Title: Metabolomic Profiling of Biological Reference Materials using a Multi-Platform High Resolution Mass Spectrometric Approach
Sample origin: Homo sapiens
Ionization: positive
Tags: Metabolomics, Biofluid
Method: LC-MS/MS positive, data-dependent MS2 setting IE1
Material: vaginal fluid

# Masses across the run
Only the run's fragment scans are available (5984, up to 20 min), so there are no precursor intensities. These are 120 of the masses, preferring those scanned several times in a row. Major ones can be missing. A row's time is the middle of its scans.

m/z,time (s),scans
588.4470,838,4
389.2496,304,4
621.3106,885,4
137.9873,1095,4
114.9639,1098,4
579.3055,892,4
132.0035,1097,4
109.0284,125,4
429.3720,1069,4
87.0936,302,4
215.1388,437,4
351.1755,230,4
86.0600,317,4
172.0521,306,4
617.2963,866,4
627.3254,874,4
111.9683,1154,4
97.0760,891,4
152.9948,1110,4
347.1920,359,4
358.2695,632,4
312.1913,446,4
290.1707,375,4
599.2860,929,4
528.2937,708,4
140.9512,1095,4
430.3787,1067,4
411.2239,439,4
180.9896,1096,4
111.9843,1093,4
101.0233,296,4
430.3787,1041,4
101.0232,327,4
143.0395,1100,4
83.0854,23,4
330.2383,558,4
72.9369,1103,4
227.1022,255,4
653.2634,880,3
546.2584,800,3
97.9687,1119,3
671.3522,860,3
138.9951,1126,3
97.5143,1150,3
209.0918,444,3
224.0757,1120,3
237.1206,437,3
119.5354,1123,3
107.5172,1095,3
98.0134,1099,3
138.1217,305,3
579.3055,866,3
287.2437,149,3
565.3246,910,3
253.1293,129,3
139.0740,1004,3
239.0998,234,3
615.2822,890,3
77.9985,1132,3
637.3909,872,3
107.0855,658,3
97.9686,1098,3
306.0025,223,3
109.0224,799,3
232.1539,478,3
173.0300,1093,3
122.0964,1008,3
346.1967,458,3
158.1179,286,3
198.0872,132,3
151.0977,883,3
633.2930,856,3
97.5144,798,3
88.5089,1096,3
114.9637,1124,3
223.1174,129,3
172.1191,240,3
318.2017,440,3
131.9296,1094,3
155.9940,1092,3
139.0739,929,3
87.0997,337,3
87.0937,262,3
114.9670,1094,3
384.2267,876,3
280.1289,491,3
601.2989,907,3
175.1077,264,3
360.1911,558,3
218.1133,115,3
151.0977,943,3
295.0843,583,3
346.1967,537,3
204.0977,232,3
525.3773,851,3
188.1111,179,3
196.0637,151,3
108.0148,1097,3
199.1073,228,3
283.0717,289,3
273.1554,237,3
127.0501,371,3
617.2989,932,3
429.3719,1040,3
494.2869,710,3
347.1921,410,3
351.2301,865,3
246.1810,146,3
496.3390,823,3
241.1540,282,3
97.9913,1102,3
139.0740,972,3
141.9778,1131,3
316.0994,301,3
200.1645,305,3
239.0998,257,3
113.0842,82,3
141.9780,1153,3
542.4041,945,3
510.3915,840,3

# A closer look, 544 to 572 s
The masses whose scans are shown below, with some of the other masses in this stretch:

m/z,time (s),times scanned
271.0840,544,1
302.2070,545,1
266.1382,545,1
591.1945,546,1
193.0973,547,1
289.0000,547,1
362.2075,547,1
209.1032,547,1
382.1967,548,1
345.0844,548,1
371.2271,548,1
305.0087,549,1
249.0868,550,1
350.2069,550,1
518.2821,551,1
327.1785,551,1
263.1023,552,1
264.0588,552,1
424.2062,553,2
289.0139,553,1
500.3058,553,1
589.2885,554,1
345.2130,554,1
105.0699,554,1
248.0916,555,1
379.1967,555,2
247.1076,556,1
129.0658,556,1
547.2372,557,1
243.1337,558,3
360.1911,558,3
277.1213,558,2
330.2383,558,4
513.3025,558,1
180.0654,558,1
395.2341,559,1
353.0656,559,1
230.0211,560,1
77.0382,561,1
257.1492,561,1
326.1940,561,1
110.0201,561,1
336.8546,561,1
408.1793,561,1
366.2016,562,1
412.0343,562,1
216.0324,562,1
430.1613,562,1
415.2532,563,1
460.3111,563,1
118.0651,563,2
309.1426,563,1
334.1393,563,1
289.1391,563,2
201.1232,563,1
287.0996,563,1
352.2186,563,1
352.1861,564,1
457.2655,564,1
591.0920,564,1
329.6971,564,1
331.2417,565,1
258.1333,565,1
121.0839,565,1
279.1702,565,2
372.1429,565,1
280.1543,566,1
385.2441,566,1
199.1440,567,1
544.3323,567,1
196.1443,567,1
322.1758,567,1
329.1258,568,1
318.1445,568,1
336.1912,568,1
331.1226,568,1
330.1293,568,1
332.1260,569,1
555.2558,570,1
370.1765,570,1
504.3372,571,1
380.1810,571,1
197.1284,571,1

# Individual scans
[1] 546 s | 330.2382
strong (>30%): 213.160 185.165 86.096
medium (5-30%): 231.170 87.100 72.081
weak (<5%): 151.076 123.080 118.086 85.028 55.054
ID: Fragment formulas: 185.165 C10H21N2O+, 86.096 C5H12N+. Tentatively Ile-Val-Val, CCC(C)C(N)C(=O)NC(C(=O)NC(C(=O)O)C(C)C)C(C)C or a related isomer (C16H31N3O4, [M+H]+). Confidence 0.52. Likely class: Polypeptides.
Candidates for C16H31N3O4 [M+H]+, with the chance of each:
Ile-Val-Val, CCC(C)C(N)C(=O)NC(C(=O)NC(C(=O)O)C(C)C)C(C)C: 22%
Leu-Val-Val, CC(C)CC(N)C(=O)NC(C(=O)NC(C(=O)O)C(C)C)C(C)C: 19%
Val-Leu-Val, CC(C)CC(NC(=O)C(N)C(C)C)C(=O)NC(C(=O)O)C(C)C: 3%
something else: 56%

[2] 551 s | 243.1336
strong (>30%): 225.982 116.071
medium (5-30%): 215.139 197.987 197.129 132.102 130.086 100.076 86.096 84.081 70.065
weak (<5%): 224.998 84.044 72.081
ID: Assigned ions: 130.086 C6H12NO2+, 116.071 C5H10NO2+, 86.096 C5H12N+, 84.081 C5H10N+. Ion C11H19N2O4+, likely [M+H]+ of C11H18N2O4; structure open. Confidence 0.95.
Candidates for C11H18N2O4 [M+H]+, with the chance of each:
CC(C)C(NC=O)C(=O)N1CCCC1C(=O)O: 21%
something else: 79%

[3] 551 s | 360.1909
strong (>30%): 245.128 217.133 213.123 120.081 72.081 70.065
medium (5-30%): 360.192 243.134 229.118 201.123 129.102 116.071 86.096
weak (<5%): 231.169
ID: Assigned ions: 217.133 C13H17N2O+, 213.123 C10H17N2O3+, 70.065 C4H8N+. Likely Phe-Pro-Pro, NC(Cc1ccccc1)C(=O)N1CCCC1C(=O)N1CCCC1C(=O)O or a close isomer (C19H25N3O4, [M+H]+). Confidence 0.70.

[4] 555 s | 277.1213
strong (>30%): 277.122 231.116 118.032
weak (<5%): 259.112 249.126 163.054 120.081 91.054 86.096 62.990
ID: Peaks explained: 231.116 C10H19N2O2S+, 118.032 C4H8NOS+. Ion C11H21N2O4S+, likely [M+H]+ of C11H20N2O4S; structure open. Confidence 0.96. Likely class: Carboxylic acids and derivatives.

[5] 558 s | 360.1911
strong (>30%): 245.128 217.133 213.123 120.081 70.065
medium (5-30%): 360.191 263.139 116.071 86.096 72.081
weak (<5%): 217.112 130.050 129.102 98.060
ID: Fragment formulas: 213.123 C10H17N2O3+, 70.065 C4H8N+. Likely Phe-Pro-Pro, NC(Cc1ccccc1)C(=O)N1CCCC1C(=O)N1CCCC1C(=O)O or a close isomer (C19H25N3O4, [M+H]+). Confidence 0.74.

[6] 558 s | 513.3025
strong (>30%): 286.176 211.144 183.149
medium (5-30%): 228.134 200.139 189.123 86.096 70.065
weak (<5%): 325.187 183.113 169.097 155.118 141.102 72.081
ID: Assigned product ions: 286.176 C13H24N3O4+, 211.144 C11H19N2O2+. Ion C23H41N6O7+, likely [M+H]+ of C23H40N6O7; structure open. Confidence 0.98.

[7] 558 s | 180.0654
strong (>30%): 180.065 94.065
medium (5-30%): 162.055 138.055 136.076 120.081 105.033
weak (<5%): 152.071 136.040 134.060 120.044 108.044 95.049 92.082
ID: Neutral losses: C2H2O (ketene) to 138.055, CO2 (carbon dioxide) to 136.076. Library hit: 4-Acetamidobenzoic acid; C9H9NO3; [M+H]+; O=C(O)c1ccc(NC(C)=O)cc1.

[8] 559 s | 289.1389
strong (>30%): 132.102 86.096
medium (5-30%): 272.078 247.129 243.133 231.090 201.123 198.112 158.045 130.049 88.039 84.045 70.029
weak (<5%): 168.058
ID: Peaks explained: 132.102 C6H14NO2+, 86.096 C5H12N+. Ion C12H21N2O6+, likely [M+H]+ of C12H20N2O6; structure open. Confidence 0.97.

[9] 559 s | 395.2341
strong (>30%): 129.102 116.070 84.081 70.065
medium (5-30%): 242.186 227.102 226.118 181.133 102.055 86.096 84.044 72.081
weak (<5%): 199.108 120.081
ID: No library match. Formula: undetermined. Small ions: 129.102 C6H13N2O+, 116.070 C5H10NO2+, 86.096 C5H12N+, 84.081 C5H10N+, 70.065 C4H8N+. Often a marker: 84.081 (lysine or pipecolate immonium), 70.065 (proline immonium); isomers are possible.

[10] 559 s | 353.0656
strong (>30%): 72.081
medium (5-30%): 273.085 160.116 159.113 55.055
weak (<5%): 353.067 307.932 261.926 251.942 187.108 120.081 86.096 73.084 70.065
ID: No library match. Formula: undetermined. Small ions: 159.113 C7H15N2O2+, 72.081 C4H10N+, 55.055 C4H7+.

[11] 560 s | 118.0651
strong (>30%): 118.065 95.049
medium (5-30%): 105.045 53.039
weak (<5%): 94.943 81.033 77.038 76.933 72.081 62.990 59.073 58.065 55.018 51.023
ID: Peaks explained: 77.038 C6H5+, 53.039 C4H5+, 51.023 C4H3+. Composition C8H8N+; not identified further.

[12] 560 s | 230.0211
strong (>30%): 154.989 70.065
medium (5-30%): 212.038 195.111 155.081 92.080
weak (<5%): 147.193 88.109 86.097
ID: Ion formula probably C9H9ClNO4+. Confidence 0.78.

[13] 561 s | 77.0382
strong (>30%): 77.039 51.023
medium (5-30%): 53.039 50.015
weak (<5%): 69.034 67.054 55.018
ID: Ion formula probably C6H5+. Confidence 0.67.
Candidates for C6H6O [M+H-H2O]+, with the chance of each:
Phenol, Oc1ccccc1: 19%
something else: 81%

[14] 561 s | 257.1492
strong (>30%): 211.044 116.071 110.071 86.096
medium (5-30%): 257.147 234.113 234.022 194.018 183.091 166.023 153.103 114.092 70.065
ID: Assigned product ions: 116.071 C5H10NO2+, 86.096 C5H12N+. Ion C12H21N2O4+, likely [M+H]+ of C12H20N2O4; structure open.

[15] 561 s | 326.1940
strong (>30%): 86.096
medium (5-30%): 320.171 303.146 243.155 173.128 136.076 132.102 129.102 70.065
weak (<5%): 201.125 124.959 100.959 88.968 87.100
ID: A weak lead: CAR 8:0;O, C15H29NO5, [M+Na]+. This ion alone may not settle the call. Confidence 0.54.

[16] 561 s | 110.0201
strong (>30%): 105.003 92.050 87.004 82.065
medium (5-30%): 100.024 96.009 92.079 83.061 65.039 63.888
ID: Reads as inorganic or metal-containing ion. This scan alone may not settle the call. Confidence 0.90.

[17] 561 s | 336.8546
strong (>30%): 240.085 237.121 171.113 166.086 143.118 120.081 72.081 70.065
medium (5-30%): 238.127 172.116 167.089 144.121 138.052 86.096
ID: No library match. Formula: undetermined. Small ions: 120.081 C8H10N+, 86.096 C5H12N+, 72.081 C4H10N+, 70.065 C4H8N+. Often a marker: 120.081 (phenylalanine immonium), 86.096 (leucine or isoleucine immonium), 70.065 (proline immonium); isomers are possible.

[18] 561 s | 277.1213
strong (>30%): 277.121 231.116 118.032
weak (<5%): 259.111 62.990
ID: Assigned product ions: 231.116 C10H19N2O2S+, 118.032 C4H8NOS+. Ion C11H21N2O4S+, likely [M+H]+ of C11H20N2O4S; structure open. Confidence 0.96.

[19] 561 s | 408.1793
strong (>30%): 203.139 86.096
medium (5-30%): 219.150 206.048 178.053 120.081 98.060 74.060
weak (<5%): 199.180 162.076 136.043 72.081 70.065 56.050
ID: Fragment formulas: 206.048 C7H12NO4S+, 203.139 C9H19N2O3+, 178.053 C6H12NO3S+, 120.081 C8H10N+, 98.060 C5H8NO+, 86.096 C5H12N+. Ion C16H30N3O7S+, likely [M+H]+ of C16H29N3O7S; structure open. Confidence 0.98.

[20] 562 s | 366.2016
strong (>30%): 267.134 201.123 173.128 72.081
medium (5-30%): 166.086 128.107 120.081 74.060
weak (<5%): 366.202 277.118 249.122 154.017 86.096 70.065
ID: Peaks explained: 267.134 C13H19N2O4+, 201.123 C9H17N2O3+, 173.128 C8H17N2O2+, 166.086 C9H12NO2+, 128.107 C7H14NO+, 72.081 C4H10N+. Ion C18H28N3O5+, likely [M+H]+ of C18H27N3O5; structure open. Confidence 0.98. Likely class: Polypeptides.
Candidates for C18H27N3O5 [M+H]+, with the chance of each:
Val-Thr-Phe, CC(C)C(N)C(=O)NC(C(=O)NC(Cc1ccccc1)C(=O)O)C(C)O: 26%
Thr-Val-Phe, CC(C)C(NC(=O)C(N)C(C)O)C(=O)NC(Cc1ccccc1)C(=O)O: 8%
something else: 66%

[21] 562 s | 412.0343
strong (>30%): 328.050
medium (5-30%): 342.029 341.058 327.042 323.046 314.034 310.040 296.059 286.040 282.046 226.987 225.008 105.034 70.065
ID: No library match. Formula: undetermined. Small ions: 70.065 C4H8N+.

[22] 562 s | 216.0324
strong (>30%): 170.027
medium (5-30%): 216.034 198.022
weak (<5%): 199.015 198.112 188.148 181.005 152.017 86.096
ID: Fragments: 198.022 C8H8NO3S+, 170.027 C7H8NO2S+. Ion C8H10NO4S+, likely [M+H]+ of C8H9NO4S; structure open. Confidence 0.98.
Candidates for C8H9NO4S [M+H]+, with the chance of each:
4-[(2S)-2-amino-2-carboxyethyl]thiophene-2-carboxylic acid, NC(Cc1csc(C(=O)O)c1)C(=O)O: 22%
something else: 78%

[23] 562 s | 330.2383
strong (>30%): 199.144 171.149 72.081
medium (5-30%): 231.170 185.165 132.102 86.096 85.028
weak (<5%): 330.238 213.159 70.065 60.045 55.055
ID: Fragment formulas: 171.149 C9H19N2O+, 72.081 C4H10N+. Ion C16H32N3O4+, likely [M+H]+ of C16H31N3O4; structure open. Confidence 0.99.
Candidates for C16H31N3O4 [M+H]+, with the chance of each:
Val-Val-Leu, CC(C)CC(NC(=O)C(NC(=O)C(N)C(C)C)C(C)C)C(=O)O: 29%
Val-Val-Ile, CCC(C)C(NC(=O)C(NC(=O)C(N)C(C)C)C(C)C)C(=O)O: 18%
something else: 53%

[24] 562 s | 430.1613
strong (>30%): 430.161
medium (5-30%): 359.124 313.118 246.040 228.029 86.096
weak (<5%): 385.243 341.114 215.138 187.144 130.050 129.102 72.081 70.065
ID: Elutes with scan 19, and the two masses fit one molecule, C16H29N3O7S, as [M+H]+ there and [M+Na]+ here. The ion is then C16H29N3NaO7S+.

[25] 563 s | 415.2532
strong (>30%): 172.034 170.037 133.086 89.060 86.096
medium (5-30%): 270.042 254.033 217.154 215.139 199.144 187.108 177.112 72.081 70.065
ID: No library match. Formula: undetermined. Small ions: 133.086 C6H13O3+, 89.060 C4H9O2+, 86.096 C5H12N+, 72.081 C4H10N+, 70.065 C4H8N+. Often a marker: 133.086 (polyethylene glycol unit), 89.060 (polyethylene glycol unit), 86.096 (leucine or isoleucine immonium); isomers are possible.

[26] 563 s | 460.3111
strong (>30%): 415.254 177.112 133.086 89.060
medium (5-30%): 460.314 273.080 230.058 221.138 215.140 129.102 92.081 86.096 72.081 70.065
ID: Assigned product ions: 415.254 C18H39O10+, 177.112 C8H17O4+, 133.086 C6H13O3+, 89.060 C4H9O2+. Ion formula probably C20H46NO10+. Confidence 0.88. Likely class: Organooxygen compounds.

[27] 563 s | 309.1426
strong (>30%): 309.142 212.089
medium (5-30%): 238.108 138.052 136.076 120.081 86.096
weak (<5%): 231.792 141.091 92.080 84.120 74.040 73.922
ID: Peaks explained: 238.108 C12H16NO4+, 212.089 C8H15NNaO4+, 138.052 C5H9NNaO2+, 120.081 C8H10N+. Ion formula probably C13H22N2NaO5+. Confidence 0.66.

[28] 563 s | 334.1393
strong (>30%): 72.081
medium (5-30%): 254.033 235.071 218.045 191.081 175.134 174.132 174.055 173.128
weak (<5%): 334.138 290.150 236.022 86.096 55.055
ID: Assigned product ions: 235.071 C11H11N2O4+, 191.081 C10H11N2O2+, 174.055 C10H8NO2+, 72.081 C4H10N+. Ion formula probably C16H20N3O5+. Confidence 0.59.

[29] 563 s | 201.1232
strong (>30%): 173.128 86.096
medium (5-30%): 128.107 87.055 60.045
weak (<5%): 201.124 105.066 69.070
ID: Fragments: 173.128 C8H17N2O2+, 128.107 C7H14NO+, 86.096 C5H12N+, 60.045 C2H6NO+. Composition C9H17N2O3+; not identified further. Confidence 1.00.

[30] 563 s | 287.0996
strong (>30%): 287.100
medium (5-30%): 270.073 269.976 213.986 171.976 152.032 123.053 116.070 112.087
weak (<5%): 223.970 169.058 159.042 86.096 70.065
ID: Peaks explained: 169.058 C5H10N2NaO3+, 152.032 C5H7NNaO3+, 123.053 C4H8N2NaO+, 116.070 C5H10NO2+, 86.096 C5H12N+, 70.065 C4H8N+. Composition C13H16N2NaO4+; not identified further.

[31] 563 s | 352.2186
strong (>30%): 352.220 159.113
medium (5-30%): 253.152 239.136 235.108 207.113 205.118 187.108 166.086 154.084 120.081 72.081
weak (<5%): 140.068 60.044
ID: Peaks explained: 159.113 C7H15N2O2+, 120.081 C8H10N+. Ion C16H31N3NaO4+, likely [M+Na]+ of C16H31N3O4; structure open. Confidence 0.92.

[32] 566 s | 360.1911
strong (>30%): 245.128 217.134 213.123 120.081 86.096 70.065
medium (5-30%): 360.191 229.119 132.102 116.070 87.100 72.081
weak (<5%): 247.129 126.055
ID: Tentatively Phe-Pro-Pro, NC(Cc1ccccc1)C(=O)N1CCCC1C(=O)N1CCCC1C(=O)O or a related isomer (C19H25N3O4, [M+H]+). This scan alone may not settle the call. Confidence 0.62.

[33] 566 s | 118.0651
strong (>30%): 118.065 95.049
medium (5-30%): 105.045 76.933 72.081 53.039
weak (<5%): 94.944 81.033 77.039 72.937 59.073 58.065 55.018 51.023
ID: Peaks explained: 77.039 C6H5+, 53.039 C4H5+, 51.023 C4H3+. Composition C8H8N+; not identified further.

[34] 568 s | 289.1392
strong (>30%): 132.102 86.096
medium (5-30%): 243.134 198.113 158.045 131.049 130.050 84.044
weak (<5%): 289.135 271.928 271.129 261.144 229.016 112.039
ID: Assigned ions: 243.134 C11H19N2O4+, 198.113 C10H16NO3+, 132.102 C6H14NO2+, 130.050 C5H8NO3+, 86.096 C5H12N+, 84.044 C4H6NO+. Ion C12H21N2O6+, likely [M+H]+ of C12H20N2O6; structure open. Confidence 0.97.

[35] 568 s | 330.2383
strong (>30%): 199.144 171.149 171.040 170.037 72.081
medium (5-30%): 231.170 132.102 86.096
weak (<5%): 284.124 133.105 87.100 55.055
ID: Peaks explained: 199.144 C10H19N2O2+, 171.149 C9H19N2O+, 72.081 C4H10N+. Ion C16H32N3O4+, likely [M+H]+ of C16H31N3O4; structure open. Confidence 0.96.
Candidates for C16H31N3O4 [M+H]+, with the chance of each:
Val-Val-Leu, CC(C)CC(NC(=O)C(NC(=O)C(N)C(C)C)C(C)C)C(=O)O: 29%
Val-Val-Ile, CCC(C)C(NC(=O)C(NC(=O)C(N)C(C)C)C(C)C)C(=O)O: 18%
something else: 53%

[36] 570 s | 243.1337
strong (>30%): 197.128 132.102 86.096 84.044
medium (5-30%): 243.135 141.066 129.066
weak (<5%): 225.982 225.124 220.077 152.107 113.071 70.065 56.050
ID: Assigned product ions: 225.124 C11H17N2O3+, 197.128 C10H17N2O2+, 132.102 C6H14NO2+, 129.066 C5H9N2O2+, 86.096 C5H12N+, 84.044 C4H6NO+. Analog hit: Pyroglutamylvaline | CC(C)C(NC(=O)C1CCC(=O)N1)C(=O)O | [M+H]+ | delta +14.0157 | +CH2. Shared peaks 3, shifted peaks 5. Likely C11H18N2O4, observed as [M+H]+. Suggests one more CH2 (methylated form or homolog). Treat the relationship as a lead only.

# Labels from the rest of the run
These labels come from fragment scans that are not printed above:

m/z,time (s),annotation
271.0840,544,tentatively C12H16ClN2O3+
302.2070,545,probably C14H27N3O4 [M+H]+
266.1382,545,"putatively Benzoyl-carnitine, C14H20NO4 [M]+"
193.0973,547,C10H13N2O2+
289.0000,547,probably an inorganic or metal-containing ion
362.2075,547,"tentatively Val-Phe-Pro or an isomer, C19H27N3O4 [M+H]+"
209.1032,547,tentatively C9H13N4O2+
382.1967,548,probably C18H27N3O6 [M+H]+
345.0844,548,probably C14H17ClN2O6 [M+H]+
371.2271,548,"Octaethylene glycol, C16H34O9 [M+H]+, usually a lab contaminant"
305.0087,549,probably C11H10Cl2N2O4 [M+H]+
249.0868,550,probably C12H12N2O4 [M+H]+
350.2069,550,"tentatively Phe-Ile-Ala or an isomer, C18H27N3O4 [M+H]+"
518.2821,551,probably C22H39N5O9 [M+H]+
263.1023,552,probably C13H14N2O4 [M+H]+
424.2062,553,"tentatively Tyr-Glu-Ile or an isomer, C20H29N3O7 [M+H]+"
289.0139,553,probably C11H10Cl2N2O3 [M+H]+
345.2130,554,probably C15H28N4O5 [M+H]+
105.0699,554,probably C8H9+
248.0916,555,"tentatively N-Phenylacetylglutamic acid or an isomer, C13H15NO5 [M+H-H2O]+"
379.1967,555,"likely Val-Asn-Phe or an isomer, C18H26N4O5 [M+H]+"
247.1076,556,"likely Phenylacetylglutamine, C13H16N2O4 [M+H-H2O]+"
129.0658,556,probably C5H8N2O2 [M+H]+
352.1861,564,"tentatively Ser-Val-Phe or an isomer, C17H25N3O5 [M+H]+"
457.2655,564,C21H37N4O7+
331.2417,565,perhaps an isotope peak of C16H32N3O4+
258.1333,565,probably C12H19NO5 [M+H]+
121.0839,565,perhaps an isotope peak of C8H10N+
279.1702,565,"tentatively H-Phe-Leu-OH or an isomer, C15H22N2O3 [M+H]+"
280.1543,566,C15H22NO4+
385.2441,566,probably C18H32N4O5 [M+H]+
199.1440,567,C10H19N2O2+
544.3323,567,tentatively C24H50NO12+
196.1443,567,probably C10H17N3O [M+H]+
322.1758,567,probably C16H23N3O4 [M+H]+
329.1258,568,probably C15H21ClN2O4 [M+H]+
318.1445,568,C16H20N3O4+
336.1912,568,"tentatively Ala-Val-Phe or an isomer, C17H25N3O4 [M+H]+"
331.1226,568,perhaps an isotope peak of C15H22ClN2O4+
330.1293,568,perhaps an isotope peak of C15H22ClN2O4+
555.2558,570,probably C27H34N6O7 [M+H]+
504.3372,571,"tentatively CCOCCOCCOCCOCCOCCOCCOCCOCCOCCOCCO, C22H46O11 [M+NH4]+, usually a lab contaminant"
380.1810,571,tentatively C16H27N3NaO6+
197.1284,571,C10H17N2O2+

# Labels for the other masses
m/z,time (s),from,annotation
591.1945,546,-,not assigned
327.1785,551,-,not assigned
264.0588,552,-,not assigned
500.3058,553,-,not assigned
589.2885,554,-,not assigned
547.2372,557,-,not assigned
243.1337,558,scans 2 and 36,probably C11H18N2O4 [M+H]+
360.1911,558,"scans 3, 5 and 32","likely Phe-Pro-Pro or an isomer, C19H25N3O4 [M+H]+"
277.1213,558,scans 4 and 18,probably C11H20N2O4S [M+H]+
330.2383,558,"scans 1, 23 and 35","tentatively Ile-Val-Val or an isomer, C16H31N3O4 [M+H]+"
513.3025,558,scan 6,probably C23H40N6O7 [M+H]+
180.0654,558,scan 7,"putatively 4-Acetamidobenzoic acid, C9H9NO3 [M+H]+"
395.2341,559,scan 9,not assigned
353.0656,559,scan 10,not assigned
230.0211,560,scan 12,tentatively C9H9ClNO4+
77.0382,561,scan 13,tentatively C6H5+
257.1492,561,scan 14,probably C12H20N2O4 [M+H]+
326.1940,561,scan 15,"tentatively CAR 8:0;O, C15H29NO5 [M+Na]+"
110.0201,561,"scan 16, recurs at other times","probably an inorganic or metal-containing ion (perhaps background, or a peak's tail)"
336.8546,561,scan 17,not assigned
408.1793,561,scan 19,probably C16H29N3O7S [M+H]+
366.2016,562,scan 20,probably C18H27N3O5 [M+H]+
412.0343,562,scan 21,not assigned
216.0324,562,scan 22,probably C8H9NO4S [M+H]+
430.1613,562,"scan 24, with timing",probably [M+Na]+ of the molecule that gives 408.1793 (C16H29N3O7S)
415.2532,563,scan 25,not assigned
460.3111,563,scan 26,tentatively C20H46NO10+
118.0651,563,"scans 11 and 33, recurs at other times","probably C8H8N+ (perhaps background, or a peak's tail)"
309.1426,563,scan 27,tentatively C13H22N2NaO5+
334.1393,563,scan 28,tentatively C16H20N3O5+
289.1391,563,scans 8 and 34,probably C12H20N2O6 [M+H]+
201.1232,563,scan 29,C9H17N2O3+
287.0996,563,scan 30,probably C13H16N2NaO4+
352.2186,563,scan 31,probably C16H31N3O4 [M+Na]+
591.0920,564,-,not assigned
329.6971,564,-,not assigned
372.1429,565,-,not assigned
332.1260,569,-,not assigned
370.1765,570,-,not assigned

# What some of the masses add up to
- At 561 s, 2 masses probably come from one molecule, C16H29N3O7S: 408.1793 [M+H]+ and 430.1613 [M+Na]+.